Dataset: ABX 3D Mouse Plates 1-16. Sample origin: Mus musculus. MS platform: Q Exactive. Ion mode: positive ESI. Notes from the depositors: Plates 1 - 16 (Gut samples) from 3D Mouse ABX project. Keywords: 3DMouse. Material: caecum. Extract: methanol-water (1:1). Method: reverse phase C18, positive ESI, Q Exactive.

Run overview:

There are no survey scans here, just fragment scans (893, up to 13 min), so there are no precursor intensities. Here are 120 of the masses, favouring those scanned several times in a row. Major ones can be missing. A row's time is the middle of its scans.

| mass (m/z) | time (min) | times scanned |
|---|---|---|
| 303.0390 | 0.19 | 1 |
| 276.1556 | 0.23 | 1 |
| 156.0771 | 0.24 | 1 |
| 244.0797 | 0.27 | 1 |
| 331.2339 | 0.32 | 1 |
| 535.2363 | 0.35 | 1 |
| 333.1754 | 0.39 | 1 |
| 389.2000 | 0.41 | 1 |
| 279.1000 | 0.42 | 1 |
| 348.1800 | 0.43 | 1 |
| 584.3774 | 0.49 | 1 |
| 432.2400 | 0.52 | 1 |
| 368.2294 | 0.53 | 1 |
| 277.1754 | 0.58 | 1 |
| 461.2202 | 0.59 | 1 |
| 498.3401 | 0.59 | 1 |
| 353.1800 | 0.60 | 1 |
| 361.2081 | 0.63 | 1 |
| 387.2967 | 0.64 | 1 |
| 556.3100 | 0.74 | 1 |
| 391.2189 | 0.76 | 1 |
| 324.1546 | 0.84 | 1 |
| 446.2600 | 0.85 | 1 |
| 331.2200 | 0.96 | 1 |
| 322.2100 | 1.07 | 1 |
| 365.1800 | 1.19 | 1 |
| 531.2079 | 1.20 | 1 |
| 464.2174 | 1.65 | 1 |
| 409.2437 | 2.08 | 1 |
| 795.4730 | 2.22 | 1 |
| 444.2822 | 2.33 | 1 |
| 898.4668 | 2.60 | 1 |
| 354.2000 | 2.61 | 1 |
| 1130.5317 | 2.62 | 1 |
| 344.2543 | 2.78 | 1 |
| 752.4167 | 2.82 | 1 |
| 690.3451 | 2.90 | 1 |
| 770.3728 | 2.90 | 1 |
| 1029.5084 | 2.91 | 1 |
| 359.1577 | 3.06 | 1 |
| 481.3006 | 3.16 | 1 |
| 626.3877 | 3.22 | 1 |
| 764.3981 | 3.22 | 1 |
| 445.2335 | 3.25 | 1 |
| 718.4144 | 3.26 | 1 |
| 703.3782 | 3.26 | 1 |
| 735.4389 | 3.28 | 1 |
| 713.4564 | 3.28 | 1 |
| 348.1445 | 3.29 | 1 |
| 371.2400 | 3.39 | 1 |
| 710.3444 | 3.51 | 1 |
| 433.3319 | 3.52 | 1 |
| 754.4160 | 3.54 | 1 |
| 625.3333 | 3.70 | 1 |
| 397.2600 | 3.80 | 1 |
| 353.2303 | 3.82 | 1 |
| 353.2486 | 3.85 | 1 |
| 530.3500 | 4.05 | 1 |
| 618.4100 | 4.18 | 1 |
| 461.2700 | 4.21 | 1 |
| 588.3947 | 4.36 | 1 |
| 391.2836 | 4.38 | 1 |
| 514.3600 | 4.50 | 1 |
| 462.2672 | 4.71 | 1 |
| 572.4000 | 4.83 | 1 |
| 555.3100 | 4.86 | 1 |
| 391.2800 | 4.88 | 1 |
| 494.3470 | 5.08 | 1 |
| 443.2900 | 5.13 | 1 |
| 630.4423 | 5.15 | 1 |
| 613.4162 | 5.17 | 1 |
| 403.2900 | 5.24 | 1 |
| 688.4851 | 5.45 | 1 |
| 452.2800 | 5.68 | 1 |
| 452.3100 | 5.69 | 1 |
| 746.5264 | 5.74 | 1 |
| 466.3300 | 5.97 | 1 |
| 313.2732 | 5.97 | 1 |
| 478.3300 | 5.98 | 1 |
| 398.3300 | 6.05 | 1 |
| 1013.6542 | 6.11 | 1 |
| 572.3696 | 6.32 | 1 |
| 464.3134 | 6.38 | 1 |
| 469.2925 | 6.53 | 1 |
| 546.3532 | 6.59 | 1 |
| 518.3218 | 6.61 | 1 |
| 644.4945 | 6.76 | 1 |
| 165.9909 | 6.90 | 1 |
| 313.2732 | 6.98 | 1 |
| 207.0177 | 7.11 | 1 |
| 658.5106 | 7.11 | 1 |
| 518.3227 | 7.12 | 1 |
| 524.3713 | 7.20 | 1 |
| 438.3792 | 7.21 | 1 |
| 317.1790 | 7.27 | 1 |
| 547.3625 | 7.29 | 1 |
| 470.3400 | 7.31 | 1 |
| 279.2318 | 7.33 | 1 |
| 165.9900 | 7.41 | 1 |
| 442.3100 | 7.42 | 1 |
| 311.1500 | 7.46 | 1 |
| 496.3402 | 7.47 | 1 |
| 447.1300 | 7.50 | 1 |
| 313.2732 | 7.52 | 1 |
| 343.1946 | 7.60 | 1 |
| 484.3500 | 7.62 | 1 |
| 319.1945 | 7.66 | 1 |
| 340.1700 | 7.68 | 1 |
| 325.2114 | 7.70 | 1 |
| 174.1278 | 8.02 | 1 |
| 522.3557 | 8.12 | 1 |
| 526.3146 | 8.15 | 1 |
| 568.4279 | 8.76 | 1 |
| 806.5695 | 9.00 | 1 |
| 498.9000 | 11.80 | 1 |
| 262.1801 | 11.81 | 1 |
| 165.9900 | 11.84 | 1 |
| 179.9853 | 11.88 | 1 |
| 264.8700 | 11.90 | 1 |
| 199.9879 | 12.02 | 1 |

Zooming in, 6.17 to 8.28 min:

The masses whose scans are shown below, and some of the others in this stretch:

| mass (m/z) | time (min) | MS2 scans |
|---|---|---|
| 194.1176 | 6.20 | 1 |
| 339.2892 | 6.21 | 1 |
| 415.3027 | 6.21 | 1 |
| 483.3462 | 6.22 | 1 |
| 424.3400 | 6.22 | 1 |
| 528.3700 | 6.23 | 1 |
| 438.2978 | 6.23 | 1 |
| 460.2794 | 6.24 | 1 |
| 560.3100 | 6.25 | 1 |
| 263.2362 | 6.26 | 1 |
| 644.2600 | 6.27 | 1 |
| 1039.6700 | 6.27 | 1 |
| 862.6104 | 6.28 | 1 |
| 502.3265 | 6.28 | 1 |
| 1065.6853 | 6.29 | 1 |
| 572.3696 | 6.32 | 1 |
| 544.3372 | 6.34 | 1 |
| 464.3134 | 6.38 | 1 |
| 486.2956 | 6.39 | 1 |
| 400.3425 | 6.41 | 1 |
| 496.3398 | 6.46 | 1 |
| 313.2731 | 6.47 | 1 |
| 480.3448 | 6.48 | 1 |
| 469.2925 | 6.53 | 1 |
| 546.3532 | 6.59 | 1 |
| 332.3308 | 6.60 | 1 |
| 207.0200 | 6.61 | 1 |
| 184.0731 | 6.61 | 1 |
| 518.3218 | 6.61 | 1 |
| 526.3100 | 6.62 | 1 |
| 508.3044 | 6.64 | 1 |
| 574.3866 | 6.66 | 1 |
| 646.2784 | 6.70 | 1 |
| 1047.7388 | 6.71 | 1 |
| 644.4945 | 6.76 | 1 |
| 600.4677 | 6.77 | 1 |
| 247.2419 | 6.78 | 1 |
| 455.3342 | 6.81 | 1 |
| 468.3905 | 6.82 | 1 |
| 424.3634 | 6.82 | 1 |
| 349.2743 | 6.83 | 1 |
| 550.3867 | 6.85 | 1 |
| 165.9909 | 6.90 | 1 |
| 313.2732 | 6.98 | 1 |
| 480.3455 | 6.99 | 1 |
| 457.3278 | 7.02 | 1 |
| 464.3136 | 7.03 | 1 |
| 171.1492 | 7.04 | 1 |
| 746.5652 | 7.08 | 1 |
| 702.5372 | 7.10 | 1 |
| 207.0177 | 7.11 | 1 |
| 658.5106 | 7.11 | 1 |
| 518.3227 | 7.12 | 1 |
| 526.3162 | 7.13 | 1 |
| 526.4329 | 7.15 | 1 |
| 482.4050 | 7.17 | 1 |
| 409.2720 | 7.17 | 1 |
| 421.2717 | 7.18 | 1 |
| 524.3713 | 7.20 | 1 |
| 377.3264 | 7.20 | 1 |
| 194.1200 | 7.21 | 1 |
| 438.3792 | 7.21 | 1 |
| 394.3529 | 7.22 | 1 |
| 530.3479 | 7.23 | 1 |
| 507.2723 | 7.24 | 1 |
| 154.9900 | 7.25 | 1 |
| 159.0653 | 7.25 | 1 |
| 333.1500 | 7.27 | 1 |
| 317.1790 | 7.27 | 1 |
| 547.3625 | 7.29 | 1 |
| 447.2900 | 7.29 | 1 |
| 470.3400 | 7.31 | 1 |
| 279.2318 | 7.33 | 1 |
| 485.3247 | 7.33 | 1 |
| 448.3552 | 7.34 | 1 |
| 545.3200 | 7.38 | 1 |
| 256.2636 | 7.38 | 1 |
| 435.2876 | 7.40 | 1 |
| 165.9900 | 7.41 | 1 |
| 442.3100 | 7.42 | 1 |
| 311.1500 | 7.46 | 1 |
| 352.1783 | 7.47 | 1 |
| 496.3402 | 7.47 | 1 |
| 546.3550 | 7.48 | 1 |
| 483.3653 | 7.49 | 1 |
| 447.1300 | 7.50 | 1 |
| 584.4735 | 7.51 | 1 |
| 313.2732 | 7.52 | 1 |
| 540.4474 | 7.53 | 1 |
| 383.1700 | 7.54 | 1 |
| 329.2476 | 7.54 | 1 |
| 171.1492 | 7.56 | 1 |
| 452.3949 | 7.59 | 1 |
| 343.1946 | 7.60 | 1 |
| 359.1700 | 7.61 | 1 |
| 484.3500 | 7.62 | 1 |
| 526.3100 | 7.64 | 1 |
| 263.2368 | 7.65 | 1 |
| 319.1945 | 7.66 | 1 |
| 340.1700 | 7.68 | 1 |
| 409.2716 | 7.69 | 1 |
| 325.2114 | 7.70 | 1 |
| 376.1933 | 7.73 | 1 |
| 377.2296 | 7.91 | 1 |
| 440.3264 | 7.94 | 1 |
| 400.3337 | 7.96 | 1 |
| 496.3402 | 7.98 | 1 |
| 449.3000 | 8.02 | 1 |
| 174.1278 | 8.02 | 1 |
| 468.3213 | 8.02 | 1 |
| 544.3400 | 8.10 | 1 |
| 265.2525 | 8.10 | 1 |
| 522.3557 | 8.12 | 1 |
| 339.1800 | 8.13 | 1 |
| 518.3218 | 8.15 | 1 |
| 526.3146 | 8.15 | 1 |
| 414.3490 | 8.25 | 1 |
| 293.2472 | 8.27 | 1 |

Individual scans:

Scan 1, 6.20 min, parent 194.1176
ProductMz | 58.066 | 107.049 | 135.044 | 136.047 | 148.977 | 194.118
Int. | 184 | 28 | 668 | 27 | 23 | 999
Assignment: [M]+ of C11H16NO2; best candidate, uncertain: (4-carboxyphenyl)methyl-trimethylazanium, C[N+](C)(C)Cc1ccc(C(=O)O)cc1. Confidence 0.58.
Peak assignments:
194.118 C11H16NO2+ precursor
135.044 C8H7O2+
107.049 C7H7O+
58.066 C3H8N+
Structure candidates for C11H16NO2 [M]+, most likely first:
(4-carboxyphenyl)methyl-trimethylazanium, C[N+](C)(C)Cc1ccc(C(=O)O)cc1 0.58
(3-carboxyphenyl)methyl-trimethylazanium, C[N+](C)(C)Cc1cccc(C(=O)O)c1 0.06
not listed 0.36

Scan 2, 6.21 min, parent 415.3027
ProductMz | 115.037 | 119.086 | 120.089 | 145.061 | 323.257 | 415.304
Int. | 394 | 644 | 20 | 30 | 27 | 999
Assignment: Fragments with one fitting formula: 119.086 C9H11+. Formula candidates: C21H44NaO6+, score 0.27.

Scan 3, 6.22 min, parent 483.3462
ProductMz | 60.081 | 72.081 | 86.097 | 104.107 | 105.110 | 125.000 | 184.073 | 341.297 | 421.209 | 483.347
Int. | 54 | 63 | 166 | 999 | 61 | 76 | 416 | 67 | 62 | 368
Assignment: Fragments with one fitting formula: 104.107 C5H14NO+, 86.097 C5H12N+, 72.081 C4H10N+, 60.081 C3H10N+.

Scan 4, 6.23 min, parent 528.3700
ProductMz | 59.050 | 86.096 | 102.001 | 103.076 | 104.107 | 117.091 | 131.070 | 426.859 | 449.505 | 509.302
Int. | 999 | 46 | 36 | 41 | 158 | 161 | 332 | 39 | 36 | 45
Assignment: Fragments with one fitting formula: 131.070 C6H11O3+, 117.091 C6H13O2+, 104.107 C5H14NO+, 59.050 C3H7O+. Formula candidates: C32H50NO5+, score 0.27.

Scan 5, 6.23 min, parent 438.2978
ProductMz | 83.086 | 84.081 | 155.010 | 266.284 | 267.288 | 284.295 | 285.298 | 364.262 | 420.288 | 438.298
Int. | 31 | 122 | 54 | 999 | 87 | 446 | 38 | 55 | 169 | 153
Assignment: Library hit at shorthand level: LPE O-16:1 | C21H44NO6P | [M+H]+. Compound class: ether lysophosphatidylethanolamine.
Peak assignments:
438.298 C21H45NO6P+ precursor
420.288 C21H43NO5P+
364.262 C18H39NO4P+
284.295 C18H38NO+
266.284 C18H36N+
155.010 C3H8O5P+
84.081 C5H10N+
83.086 C6H11+

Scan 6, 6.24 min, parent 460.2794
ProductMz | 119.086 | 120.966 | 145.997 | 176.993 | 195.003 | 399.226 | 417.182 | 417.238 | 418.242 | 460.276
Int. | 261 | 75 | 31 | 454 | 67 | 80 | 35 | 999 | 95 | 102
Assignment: Comes out with scan 5, and together they fit one molecule, C21H44NO6P, as [M+H]+ there and [M+Na]+ here. Tentatively the lipid LPE O-16:1 (C21H44NO6P, [M+Na]+). Confidence 0.53.
Peak assignments:
460.276 C21H44NNaO6P+ precursor
417.238 C19H39NaO6P+
399.226 C19H37NaO5P+
195.003 C3H9NaO6P+
176.993 C3H7NaO5P+
119.086 C9H11+

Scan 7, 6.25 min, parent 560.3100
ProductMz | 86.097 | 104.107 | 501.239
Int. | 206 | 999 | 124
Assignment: Likely the lipid LPC 18:1 (C26H52NO7P, [M+K]+). Confidence 0.89.
Peak assignments:
501.239 C23H43KO7P+
104.107 C5H14NO+
86.097 C5H12N+

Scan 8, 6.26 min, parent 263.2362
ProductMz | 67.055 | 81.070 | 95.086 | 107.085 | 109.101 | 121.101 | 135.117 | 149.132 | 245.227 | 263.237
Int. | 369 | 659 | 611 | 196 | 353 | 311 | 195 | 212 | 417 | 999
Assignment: Ion formula C18H31O+; adduct and structure open. Confidence 1.00. Likely class: Fatty Acyls.
Peak assignments:
263.237 C18H31O+ precursor
245.227 C18H29+
149.132 C11H17+
135.117 C10H15+
121.101 C9H13+
109.101 C8H13+
107.085 C8H11+
95.086 C7H11+
81.070 C6H9+
67.055 C5H7+

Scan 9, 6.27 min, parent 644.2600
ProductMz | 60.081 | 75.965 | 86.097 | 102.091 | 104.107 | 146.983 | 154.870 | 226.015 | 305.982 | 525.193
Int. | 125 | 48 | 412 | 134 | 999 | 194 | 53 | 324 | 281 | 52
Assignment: Fragments with one fitting formula: 104.107 C5H14NO+, 102.091 C5H12NO+, 86.097 C5H12N+, 60.081 C3H10N+.

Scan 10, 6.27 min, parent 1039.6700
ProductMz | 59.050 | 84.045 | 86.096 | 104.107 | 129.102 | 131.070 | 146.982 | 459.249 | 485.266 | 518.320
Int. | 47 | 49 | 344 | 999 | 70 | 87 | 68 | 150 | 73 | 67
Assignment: Likely the lipid LPC 18:2 (C26H50NO7P, [2M+H]+). Another ion of the same compound would help confirm this. Confidence 0.83.
Peak assignments:
131.070 C6H11O3+
129.102 C6H13N2O+
104.107 C5H14NO+
86.096 C5H12N+
84.045 C4H6NO+
59.050 C3H7O+

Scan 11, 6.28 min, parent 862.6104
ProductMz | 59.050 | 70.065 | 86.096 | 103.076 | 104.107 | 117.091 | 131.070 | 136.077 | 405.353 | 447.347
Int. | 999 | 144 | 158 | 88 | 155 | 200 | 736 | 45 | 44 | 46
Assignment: Fragments with one fitting formula: 131.070 C6H11O3+, 117.091 C6H13O2+, 104.107 C5H14NO+, 103.076 C5H11O2+, 86.096 C5H12N+, 70.065 C4H8N+, 59.050 C3H7O+.

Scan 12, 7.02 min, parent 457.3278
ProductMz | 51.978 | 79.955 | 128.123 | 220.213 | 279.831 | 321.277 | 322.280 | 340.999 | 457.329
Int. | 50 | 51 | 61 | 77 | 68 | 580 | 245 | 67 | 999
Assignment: Tentative composition C27H46NaO4+. Another ion of the same compound would help confirm this. Confidence 0.63.
Peak assignments:
457.329 C27H46NaO4+ precursor
321.277 C19H38NaO2+

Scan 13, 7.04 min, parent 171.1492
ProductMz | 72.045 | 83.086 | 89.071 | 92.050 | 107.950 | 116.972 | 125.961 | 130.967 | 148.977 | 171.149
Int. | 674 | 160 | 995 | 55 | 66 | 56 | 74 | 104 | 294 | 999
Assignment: [M+H]+ of C9H18N2O; best candidate, uncertain: 3-Cyclohexyl-1,1-dimethylurea, CN(C)C(=O)NC1CCCCC1. Confidence 0.58.
Peak assignments:
171.149 C9H19N2O+ precursor
92.050 C6H6N+
89.071 C3H9N2O+
83.086 C6H11+
72.045 C3H6NO+
Structure candidates for C9H18N2O [M+H]+, most likely first:
3-Cyclohexyl-1,1-dimethylurea, CN(C)C(=O)NC1CCCCC1 0.58
not listed 0.42

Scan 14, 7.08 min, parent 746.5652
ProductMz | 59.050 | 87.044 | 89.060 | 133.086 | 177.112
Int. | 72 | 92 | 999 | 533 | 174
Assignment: Ion C37H80NO13+, likely [M+NH4]+ of C37H76O13; structure open. Confidence 0.89. Likely class: Organooxygen compounds.
Peak assignments:
177.112 C8H17O4+
133.086 C6H13O3+
89.060 C4H9O2+
87.044 C4H7O2+
59.050 C3H7O+
Structure candidates for C37H76O13 [M+NH4]+, most likely first:
CCCCCCCCCCCCCOCCOCCOCCOCCOCCOCCOCCOCCOCCOCCOCCOCCO 0.46
CC(C)CCCCCCCCCCOCCOCCOCCOCCOCCOCCOCCOCCOCCOCCOCCOCCO 0.04
not listed 0.50

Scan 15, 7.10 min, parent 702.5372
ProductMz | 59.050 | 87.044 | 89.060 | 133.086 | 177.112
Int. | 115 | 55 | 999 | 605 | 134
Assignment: Tentative composition C35H76NO12+. Confidence 0.58.
Peak assignments:
177.112 C8H17O4+
133.086 C6H13O3+
89.060 C4H9O2+
87.044 C4H7O2+
59.050 C3H7O+
Structure candidates for C35H72O12 [M+NH4]+, most likely first:
CCCCCCCCCCCCCOCCOCCOCCOCCOCCOCCOCCOCCOCCOCCOCCO 0.41
not listed 0.59

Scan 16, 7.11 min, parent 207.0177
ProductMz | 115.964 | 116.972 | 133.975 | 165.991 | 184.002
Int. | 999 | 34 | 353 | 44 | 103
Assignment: Reads as inorganic or metal-containing ion. Confidence 0.80.

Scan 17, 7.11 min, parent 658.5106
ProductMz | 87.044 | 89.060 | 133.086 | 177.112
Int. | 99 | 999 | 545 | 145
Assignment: Ion C33H72NO11+, likely [M+NH4]+ of C33H68O11; structure open. Confidence 0.78. Likely class: Organooxygen compounds.
Peak assignments:
177.112 C8H17O4+
133.086 C6H13O3+
89.060 C4H9O2+
87.044 C4H7O2+
Structure candidates for C33H68O11 [M+NH4]+, most likely first:
C13-Alcohol-10-ethoxylate, CCCCCCCCCCCCCOCCOCCOCCOCCOCCOCCOCCOCCOCCOCCO 0.23
CCCCCCCCCCCC(C)OCCOCCOCCOCCOCCOCCOCCOCCOCCOCCO 0.20
CC(C)CCCCCCCCCCOCCOCCOCCOCCOCCOCCOCCOCCOCCOCCO 0.05
not listed 0.52

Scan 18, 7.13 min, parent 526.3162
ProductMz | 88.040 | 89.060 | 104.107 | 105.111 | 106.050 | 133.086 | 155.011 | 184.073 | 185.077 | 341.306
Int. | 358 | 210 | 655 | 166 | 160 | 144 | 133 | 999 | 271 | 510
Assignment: Tentatively the lipid LPS 18:0 (C24H48NO9P, [M+H]+). Confidence 0.88.
Peak assignments:
341.306 C21H41O3+
184.073 C5H15NO4P+
155.011 C3H8O5P+
133.086 C6H13O3+
106.050 C3H8NO3+
104.107 C5H14NO+
89.060 C4H9O2+
88.040 C3H6NO2+

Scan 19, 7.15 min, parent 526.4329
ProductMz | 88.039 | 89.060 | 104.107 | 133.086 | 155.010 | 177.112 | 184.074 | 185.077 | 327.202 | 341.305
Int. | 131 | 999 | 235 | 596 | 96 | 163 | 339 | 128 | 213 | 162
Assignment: Fragments with one fitting formula: 133.086 C6H13O3+, 104.107 C5H14NO+, 89.060 C4H9O2+, 88.039 C3H6NO2+.

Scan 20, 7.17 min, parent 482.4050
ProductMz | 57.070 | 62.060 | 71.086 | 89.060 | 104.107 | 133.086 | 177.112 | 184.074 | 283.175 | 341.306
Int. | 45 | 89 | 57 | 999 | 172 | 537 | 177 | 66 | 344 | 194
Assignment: Ion C25H56NO7+, likely [M+NH4]+ of C25H52O7; structure open. Confidence 0.83.
Peak assignments:
283.175 C12H27O7+
71.086 C5H11+
57.070 C4H9+

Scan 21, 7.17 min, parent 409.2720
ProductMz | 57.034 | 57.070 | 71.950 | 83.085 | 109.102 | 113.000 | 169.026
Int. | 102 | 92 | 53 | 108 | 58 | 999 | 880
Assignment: Ion C20H42O6P+, likely [M+H]+ of C20H41O6P; structure open. Confidence 0.88.
Peak assignments:
169.026 C4H10O5P+
113.000 CH6O4P+
109.102 C8H13+
83.085 C6H11+
57.070 C4H9+
57.034 C3H5O+
Structure candidates for C20H41O6P [M+H]+, most likely first:
CCCCCCCCCCCCCCCC1OCC(COP(=O)(O)OC)O1 (in silico) 0.19
not listed 0.81

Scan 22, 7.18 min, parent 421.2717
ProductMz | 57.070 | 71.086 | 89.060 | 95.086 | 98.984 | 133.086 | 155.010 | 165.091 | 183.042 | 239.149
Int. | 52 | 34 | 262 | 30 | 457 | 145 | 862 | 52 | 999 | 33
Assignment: Formula candidates: C21H42O6P+, score 0.78. Top candidate: [M+H]+ of C21H41O6P. Under C21H42O6P+: assigned product ions: 183.042 C5H12O5P+, 165.091 C10H13O2+, 155.010 C3H8O5P+, 98.984 H4O4P+, 57.070 C4H9+.

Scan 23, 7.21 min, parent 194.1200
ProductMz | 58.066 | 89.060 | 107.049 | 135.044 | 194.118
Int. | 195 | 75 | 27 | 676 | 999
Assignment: Ion C11H16NO2+, likely [M+H]+ of C11H15NO2; structure open. Confidence 0.84.
Peak assignments:
194.118 C11H16NO2+ precursor
135.044 C8H7O2+
58.066 C3H8N+
Structure candidates for C11H15NO2 [M+H]+, most likely first:
Butyl 4-aminobenzoate, CCCCOC(=O)c1ccc(N)cc1 0.20
pentyl pyridine-4-carboxylate, CCCCCOC(=O)c1ccncc1 0.04
not listed 0.76

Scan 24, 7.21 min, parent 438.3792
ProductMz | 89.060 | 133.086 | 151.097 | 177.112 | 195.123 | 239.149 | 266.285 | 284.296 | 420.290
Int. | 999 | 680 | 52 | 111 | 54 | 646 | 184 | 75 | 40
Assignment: Ion C23H52NO6+, likely [M+NH4]+ of C23H48O6; structure open. Confidence 0.86. Likely class: Organooxygen compounds.
Peak assignments:
239.149 C10H23O6+
195.123 C8H19O5+
151.097 C6H15O4+
Structure candidates for C23H48O6 [M+NH4]+, most likely first:
CCCCCCCCCCCC(C)OCCOCCOCCOCCOCCO (in silico) 0.12
2-[2-[2-[2-(2-tridecoxyethoxy)ethoxy]ethoxy]ethoxy]ethanol, CCCCCCCCCCCCCOCCOCCOCCOCCOCCO 0.11
not listed 0.77

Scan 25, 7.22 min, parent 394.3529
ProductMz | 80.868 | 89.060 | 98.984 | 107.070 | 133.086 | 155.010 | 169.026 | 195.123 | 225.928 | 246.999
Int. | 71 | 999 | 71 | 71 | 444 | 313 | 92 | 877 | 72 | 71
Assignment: Tentative composition C21H48NO5+. Confidence 0.67. Likely class: Organooxygen compounds.
Peak assignments:
195.123 C8H19O5+
107.070 C4H11O3+
Structure candidates for C21H44O5 [M+NH4]+, most likely first:
2-[2-[2-(2-tridecoxyethoxy)ethoxy]ethoxy]ethanol, CCCCCCCCCCCCCOCCOCCOCCOCCO 0.27
2-[2-[2-(2-tridecan-7-yloxyethoxy)ethoxy]ethoxy]ethanol, CCCCCCC(CCCCCC)OCCOCCOCCOCCO 0.04
CCCCCCCCCCCC(C)OCCOCCOCCOCCO (in silico) 0.04
not listed 0.65

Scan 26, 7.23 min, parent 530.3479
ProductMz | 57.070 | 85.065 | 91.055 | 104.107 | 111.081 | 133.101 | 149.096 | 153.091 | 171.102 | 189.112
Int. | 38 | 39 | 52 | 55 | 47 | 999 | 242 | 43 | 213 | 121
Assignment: Ion C31H48NO6+, likely [M+NH4]+ of C31H44O6; structure open. Confidence 0.88. Likely class: Benzene and substituted derivatives.
Peak assignments:
189.112 C9H17O4+
171.102 C9H15O3+
153.091 C9H13O2+
149.096 C10H13O+
133.101 C10H13+
111.081 C7H11O+
91.055 C7H7+

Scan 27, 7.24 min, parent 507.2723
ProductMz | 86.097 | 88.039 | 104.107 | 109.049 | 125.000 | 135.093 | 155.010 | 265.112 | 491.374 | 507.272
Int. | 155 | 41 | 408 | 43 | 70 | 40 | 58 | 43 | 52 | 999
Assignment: Fragments with one fitting formula: 109.049 C3H9O4+, 104.107 C5H14NO+, 88.039 C3H6NO2+, 86.097 C5H12N+.

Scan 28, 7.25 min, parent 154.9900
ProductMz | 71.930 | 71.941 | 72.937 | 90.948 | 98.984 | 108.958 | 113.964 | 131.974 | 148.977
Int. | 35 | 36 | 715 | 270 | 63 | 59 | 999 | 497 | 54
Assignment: Reads as inorganic or metal-containing ion. Confidence 0.80.

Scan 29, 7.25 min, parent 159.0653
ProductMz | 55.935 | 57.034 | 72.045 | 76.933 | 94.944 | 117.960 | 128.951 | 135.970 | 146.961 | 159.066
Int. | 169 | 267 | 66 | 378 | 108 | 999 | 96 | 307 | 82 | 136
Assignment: Ion C7H11O4+, likely [M+H]+ of C7H10O4; structure open. Much of the strong signal is not assigned to this ion.

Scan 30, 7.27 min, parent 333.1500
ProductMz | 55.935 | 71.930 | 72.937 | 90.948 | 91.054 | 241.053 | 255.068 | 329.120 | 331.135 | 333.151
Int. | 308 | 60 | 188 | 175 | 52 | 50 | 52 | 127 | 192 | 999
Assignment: Likely iron adduct ion: FeC16H27N3O+. Confidence 0.64.

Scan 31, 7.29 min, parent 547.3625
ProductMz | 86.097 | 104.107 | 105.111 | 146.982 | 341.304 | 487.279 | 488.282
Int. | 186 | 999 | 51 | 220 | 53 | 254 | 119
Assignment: Fragments with one fitting formula: 104.107 C5H14NO+, 86.097 C5H12N+.

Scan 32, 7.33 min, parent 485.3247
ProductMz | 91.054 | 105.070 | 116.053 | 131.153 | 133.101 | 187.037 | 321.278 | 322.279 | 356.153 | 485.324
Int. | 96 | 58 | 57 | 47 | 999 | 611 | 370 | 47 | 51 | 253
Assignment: Fragments with one fitting formula: 133.101 C10H13+, 105.070 C8H9+, 91.054 C7H7+. Formula candidates: C23H50O8P+, score 0.28.

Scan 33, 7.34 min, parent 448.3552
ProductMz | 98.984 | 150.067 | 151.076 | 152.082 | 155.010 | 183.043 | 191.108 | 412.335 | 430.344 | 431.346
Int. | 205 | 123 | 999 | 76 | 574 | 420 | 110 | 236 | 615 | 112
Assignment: Mass differences fit H2O to 430.344, 2 H2O to 412.335.

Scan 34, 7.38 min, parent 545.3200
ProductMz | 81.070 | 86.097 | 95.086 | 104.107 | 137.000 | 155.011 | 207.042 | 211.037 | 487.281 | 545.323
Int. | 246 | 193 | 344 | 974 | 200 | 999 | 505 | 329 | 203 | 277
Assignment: Fragments with one fitting formula: 104.107 C5H14NO+, 95.086 C7H11+, 86.097 C5H12N+, 81.070 C6H9+. Formula candidates: C28H46N2NaO7+, score 0.33.

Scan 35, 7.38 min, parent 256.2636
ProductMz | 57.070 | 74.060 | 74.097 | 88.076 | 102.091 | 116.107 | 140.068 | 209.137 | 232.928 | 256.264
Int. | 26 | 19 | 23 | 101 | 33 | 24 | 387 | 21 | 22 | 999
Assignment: Ion C16H34NO+, likely [M+H]+ of C16H33NO; structure open.

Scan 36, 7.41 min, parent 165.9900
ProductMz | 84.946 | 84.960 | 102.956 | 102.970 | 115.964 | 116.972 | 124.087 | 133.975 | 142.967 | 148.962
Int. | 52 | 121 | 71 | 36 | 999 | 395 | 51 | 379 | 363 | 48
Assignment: Reads as inorganic or metal-containing ion. Confidence 0.80.

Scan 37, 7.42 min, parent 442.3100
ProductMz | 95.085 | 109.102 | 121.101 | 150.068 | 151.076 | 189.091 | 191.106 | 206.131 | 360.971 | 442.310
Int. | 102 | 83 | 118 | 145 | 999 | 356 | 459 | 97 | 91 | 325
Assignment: Fragments with one fitting formula: 121.101 C9H13+, 109.102 C8H13+, 95.085 C7H11+. Formula candidates: C23H44N3O3S+, score 0.18.

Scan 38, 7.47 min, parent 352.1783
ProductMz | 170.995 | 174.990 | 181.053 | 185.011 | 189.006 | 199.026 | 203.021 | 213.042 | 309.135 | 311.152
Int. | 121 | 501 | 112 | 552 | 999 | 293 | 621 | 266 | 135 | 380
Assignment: Reads as metal adduct ion. Confidence 0.67.

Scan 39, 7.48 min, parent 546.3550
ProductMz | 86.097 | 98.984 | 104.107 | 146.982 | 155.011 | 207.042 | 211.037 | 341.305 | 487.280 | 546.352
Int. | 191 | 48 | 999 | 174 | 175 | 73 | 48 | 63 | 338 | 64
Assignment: [M+Na]+ of LPC 18:0, C26H54NO7P; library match, given at the level the spectrum supports. (lysophosphatidylcholine).
Peak assignments:
546.352 C26H54NNaO7P+ precursor
487.280 C23H45NaO7P+
341.305 C21H41O3+
146.982 C2H5NaO4P+
104.107 C5H14NO+
86.097 C5H12N+

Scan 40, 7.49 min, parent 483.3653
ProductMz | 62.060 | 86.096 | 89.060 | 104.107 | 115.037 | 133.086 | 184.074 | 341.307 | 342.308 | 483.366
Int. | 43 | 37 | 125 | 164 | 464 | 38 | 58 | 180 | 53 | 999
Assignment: Ion C26H52NaO6+, likely [M+Na]+ of C26H52O6; structure open. This scan alone may not settle the call. Confidence 0.76.
Peak assignments:
483.366 C26H52NaO6+ precursor
341.307 C21H41O3+
115.037 C3H8NaO3+

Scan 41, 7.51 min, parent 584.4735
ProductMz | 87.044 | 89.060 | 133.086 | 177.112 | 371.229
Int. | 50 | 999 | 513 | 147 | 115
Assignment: Tentatively CCCCCCCCCCCCCCOCCOCCOCCOCCOCCOCCOCCOCCO or a related isomer (C30H62O9, [M+NH4]+). Confidence 0.60. Likely class: Organooxygen compounds.
Peak assignments:
371.229 C16H35O9+
177.112 C8H17O4+
133.086 C6H13O3+
89.060 C4H9O2+
87.044 C4H7O2+

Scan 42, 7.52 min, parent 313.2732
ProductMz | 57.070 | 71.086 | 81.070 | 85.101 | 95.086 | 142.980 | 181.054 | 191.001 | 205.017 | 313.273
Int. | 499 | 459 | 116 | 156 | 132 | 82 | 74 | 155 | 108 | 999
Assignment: Ion C19H37O3+, likely [M+H]+ of C19H36O3; structure open. Confidence 0.81.
Peak assignments:
313.273 C19H37O3+ precursor
95.086 C7H11+
85.101 C6H13+
81.070 C6H9+
71.086 C5H11+
57.070 C4H9+

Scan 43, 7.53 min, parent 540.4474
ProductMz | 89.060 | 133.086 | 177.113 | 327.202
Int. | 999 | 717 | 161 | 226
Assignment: Tentatively CCCCCCCCCCCCCCOCCOCCOCCOCCOCCOCCOCCO or a related isomer (C28H58O8, [M+NH4]+). Confidence 0.61. Likely class: Organooxygen compounds.
Peak assignments:
327.202 C14H31O8+

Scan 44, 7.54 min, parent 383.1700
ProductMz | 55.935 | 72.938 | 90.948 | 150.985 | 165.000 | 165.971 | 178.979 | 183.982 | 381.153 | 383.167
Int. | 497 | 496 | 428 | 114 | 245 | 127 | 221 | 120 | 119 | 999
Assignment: Likely iron adduct ion: FeC13H33N3O6+. Confidence 0.82.

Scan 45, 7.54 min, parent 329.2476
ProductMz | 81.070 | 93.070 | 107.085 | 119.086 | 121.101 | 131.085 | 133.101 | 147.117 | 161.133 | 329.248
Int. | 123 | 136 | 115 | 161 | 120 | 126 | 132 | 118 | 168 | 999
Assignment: Ion formula C22H33O2+; adduct and structure open. Confidence 1.00. Likely class: Fatty Acyls.
Peak assignments:
329.248 C22H33O2+ precursor
161.133 C12H17+
147.117 C11H15+
133.101 C10H13+
131.085 C10H11+
121.101 C9H13+
119.086 C9H11+
107.085 C8H11+
93.070 C7H9+
81.070 C6H9+

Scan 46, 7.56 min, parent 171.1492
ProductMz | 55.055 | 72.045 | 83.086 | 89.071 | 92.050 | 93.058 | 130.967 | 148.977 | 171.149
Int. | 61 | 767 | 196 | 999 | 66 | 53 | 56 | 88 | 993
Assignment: [M+H]+ of C9H18N2O; best candidate, uncertain: 3-Cyclohexyl-1,1-dimethylurea, CN(C)C(=O)NC1CCCCC1. Confidence 0.58.
Peak assignments:
171.149 C9H19N2O+ precursor
92.050 C6H6N+
89.071 C3H9N2O+
83.086 C6H11+
72.045 C3H6NO+
55.055 C4H7+
Structure candidates for C9H18N2O [M+H]+, most likely first:
3-Cyclohexyl-1,1-dimethylurea, CN(C)C(=O)NC1CCCCC1 0.58
not listed 0.42

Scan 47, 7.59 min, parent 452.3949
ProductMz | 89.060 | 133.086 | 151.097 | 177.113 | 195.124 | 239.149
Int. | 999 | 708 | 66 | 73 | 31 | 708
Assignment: Likely CCCCCCCCCCCCCCOCCOCCOCCOCCOCCO or a close isomer (C24H50O6, [M+NH4]+). Confidence 0.75. Likely class: Organooxygen compounds.
Peak assignments:
239.149 C10H23O6+
151.097 C6H15O4+

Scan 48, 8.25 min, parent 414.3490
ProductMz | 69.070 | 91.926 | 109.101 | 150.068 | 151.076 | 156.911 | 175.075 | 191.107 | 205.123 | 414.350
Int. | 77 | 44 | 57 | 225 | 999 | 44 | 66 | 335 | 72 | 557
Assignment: Fragments with one fitting formula: 109.101 C8H13+, 69.070 C5H9+. Formula candidates: C24H49NO2P+, score 0.15.

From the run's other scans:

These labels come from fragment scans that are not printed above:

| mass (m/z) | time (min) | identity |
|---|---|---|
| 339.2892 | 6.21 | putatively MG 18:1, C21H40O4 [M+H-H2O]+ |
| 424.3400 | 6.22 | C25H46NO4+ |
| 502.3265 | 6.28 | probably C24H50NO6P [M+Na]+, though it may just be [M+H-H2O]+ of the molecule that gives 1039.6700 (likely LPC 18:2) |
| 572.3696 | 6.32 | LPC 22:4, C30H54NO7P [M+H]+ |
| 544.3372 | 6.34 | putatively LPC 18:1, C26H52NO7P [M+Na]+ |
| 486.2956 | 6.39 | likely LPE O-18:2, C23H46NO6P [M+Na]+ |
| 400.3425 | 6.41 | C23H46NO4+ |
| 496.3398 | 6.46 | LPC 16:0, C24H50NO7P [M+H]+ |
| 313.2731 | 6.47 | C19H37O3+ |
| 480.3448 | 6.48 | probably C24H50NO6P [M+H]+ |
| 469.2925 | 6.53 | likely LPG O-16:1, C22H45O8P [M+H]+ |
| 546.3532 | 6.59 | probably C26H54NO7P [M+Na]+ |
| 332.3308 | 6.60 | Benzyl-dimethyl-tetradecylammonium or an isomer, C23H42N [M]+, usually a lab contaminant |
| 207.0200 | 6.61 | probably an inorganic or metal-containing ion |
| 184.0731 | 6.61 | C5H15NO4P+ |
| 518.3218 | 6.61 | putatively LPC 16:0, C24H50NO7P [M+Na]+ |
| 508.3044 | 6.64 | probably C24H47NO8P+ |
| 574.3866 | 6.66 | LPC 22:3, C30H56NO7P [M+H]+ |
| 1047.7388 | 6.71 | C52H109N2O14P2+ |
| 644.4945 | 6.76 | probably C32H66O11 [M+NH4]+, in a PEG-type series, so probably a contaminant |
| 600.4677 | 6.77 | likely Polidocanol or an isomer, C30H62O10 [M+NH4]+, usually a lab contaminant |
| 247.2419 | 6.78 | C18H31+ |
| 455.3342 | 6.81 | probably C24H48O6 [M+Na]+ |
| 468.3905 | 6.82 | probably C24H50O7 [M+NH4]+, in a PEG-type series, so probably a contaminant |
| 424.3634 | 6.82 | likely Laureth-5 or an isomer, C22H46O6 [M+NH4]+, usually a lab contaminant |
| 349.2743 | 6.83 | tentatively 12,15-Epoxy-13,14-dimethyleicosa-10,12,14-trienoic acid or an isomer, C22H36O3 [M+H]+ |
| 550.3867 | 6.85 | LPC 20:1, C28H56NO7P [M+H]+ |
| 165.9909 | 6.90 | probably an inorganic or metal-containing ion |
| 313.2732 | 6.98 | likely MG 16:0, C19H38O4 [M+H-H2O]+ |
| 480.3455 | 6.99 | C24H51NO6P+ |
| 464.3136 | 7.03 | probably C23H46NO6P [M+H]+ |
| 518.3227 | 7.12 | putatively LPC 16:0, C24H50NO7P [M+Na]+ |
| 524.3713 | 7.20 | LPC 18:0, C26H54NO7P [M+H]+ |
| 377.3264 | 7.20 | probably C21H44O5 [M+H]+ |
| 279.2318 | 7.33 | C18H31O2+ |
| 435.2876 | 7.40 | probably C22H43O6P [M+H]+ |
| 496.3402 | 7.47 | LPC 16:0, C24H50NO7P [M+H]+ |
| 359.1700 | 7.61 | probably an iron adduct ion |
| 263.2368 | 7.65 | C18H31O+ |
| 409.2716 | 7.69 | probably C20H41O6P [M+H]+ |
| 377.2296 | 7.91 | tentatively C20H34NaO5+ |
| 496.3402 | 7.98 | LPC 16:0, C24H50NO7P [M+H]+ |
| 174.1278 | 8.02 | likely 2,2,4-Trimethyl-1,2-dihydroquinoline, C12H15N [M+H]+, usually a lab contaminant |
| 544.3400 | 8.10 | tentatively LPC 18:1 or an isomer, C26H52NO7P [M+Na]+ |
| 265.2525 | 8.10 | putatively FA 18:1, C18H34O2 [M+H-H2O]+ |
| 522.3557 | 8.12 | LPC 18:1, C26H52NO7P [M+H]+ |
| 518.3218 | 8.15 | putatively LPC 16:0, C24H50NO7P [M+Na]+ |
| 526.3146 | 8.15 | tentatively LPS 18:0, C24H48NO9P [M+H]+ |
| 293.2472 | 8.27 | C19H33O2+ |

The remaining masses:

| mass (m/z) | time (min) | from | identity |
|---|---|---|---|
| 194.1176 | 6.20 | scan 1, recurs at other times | tentatively (4-carboxyphenyl)methyl-trimethylazanium, C11H16NO2 [M]+, usually a lab contaminant (perhaps background, or a peak's tail) |
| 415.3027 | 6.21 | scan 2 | unlabelled |
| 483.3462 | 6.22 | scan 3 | unlabelled |
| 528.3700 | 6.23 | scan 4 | unlabelled |
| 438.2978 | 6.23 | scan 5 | putatively LPE O-16:1, C21H44NO6P [M+H]+ |
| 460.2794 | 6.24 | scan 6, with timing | probably [M+Na]+ of the molecule that gives 438.2978 (putatively LPE O-16:1) |
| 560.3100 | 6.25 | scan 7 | likely LPC 18:1, C26H52NO7P [M+K]+ |
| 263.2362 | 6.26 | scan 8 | C18H31O+ |
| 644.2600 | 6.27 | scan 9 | unlabelled |
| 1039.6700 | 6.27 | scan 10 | likely LPC 18:2, C26H50NO7P [2M+H]+ |
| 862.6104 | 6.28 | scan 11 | unlabelled |
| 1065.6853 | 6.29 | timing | probably [2M+Na]+ of the molecule that gives 560.3100 (likely LPC 18:1) |
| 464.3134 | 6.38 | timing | probably [M+H]+ of the molecule that gives 486.2956 (likely LPE O-18:2) |
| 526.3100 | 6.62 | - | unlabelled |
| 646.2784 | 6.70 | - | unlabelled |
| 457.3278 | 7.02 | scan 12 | tentatively C27H46NaO4+ |
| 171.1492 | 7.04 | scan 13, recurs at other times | tentatively 3-Cyclohexyl-1,1-dimethylurea, C9H18N2O [M+H]+ (perhaps background, or a peak's tail) |
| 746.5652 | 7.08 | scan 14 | probably C37H76O13 [M+NH4]+ |
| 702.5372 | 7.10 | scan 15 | tentatively C35H76NO12+ |
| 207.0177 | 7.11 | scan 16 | probably an inorganic or metal-containing ion |
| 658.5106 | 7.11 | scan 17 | probably C33H68O11 [M+NH4]+ |
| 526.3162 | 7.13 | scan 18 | tentatively LPS 18:0, C24H48NO9P [M+H]+ |
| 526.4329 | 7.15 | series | likely an ethoxylated polymer, one of a series 44.026 Da apart in neutral mass |
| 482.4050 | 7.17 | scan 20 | probably C25H52O7 [M+NH4]+, in a PEG-type series, so probably a contaminant |
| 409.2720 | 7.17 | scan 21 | probably C20H41O6P [M+H]+ |
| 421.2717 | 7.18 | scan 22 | unlabelled |
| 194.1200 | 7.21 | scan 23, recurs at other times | probably C11H15NO2 [M+H]+ (perhaps background, or a peak's tail) |
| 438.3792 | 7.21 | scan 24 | probably C23H48O6 [M+NH4]+, in a PEG-type series, so probably a contaminant |
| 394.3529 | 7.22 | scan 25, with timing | probably [M+NH4]+ of the molecule that gives 377.3264 (C21H44O5) |
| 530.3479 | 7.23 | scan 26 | probably C31H44O6 [M+NH4]+ |
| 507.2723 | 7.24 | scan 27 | unlabelled |
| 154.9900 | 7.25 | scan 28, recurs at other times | probably an inorganic or metal-containing ion (perhaps background, or a peak's tail) |
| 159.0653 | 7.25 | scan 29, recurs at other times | probably C7H10O4 [M+H]+ (the spectrum may be mixed) (perhaps background, or a peak's tail) |
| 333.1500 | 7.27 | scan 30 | probably an iron adduct ion |
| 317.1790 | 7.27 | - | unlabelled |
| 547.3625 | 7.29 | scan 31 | unlabelled |
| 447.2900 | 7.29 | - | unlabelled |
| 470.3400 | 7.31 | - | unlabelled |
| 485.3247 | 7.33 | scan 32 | unlabelled |
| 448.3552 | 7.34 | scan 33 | unlabelled |
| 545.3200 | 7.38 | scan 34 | unlabelled |
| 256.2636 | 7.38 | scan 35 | probably C16H33NO [M+H]+ |
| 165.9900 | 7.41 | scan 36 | probably an inorganic or metal-containing ion |
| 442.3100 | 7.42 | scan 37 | unlabelled |
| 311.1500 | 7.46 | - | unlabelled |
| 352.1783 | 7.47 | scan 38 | probably a metal adduct ion |
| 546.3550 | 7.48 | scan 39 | putatively LPC 18:0, C26H54NO7P [M+Na]+ |
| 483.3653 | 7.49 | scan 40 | probably C26H52O6 [M+Na]+ |
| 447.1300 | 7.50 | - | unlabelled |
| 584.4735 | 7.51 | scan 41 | tentatively CCCCCCCCCCCCCCOCCOCCOCCOCCOCCOCCOCCOCCO or an isomer, C30H62O9 [M+NH4]+, usually a lab contaminant |
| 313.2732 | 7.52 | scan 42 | probably C19H36O3 [M+H]+ |
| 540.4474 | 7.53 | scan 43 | tentatively CCCCCCCCCCCCCCOCCOCCOCCOCCOCCOCCOCCO or an isomer, C28H58O8 [M+NH4]+, usually a lab contaminant |
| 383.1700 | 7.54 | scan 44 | probably an iron adduct ion |
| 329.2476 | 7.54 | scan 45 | C22H33O2+ |
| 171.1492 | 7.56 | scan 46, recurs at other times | tentatively 3-Cyclohexyl-1,1-dimethylurea, C9H18N2O [M+H]+ (perhaps background, or a peak's tail) |
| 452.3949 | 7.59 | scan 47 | likely CCCCCCCCCCCCCCOCCOCCOCCOCCOCCO or an isomer, C24H50O6 [M+NH4]+, usually a lab contaminant |
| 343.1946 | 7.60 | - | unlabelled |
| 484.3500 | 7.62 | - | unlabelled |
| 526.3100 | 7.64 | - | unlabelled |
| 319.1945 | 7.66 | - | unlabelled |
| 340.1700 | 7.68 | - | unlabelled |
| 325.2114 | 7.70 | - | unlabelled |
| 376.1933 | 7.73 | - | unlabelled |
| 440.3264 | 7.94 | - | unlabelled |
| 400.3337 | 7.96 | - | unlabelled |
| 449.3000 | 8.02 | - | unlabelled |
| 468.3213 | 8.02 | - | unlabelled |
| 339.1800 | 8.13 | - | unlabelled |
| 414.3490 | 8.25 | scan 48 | unlabelled |

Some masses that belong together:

- At 6.23 min, 2 masses probably come from one molecule, putatively LPE O-16:1 (C21H44NO6P): 438.2978 [M+H]+ and 460.2794 [M+Na]+.
- At 6.25 min, 2 masses probably come from one molecule, likely LPC 18:1 (C26H52NO7P): 560.3100 [M+K]+ and 1065.6853 [2M+Na]+.
- At 6.39 min, 2 masses probably come from one molecule, likely LPE O-18:2 (C23H46NO6P): 486.2956 [M+Na]+ and 464.3134 [M+H]+.
- At 7.20 min, 2 masses probably come from one molecule, C21H44O5: 377.3264 [M+H]+ and 394.3529 [M+NH4]+.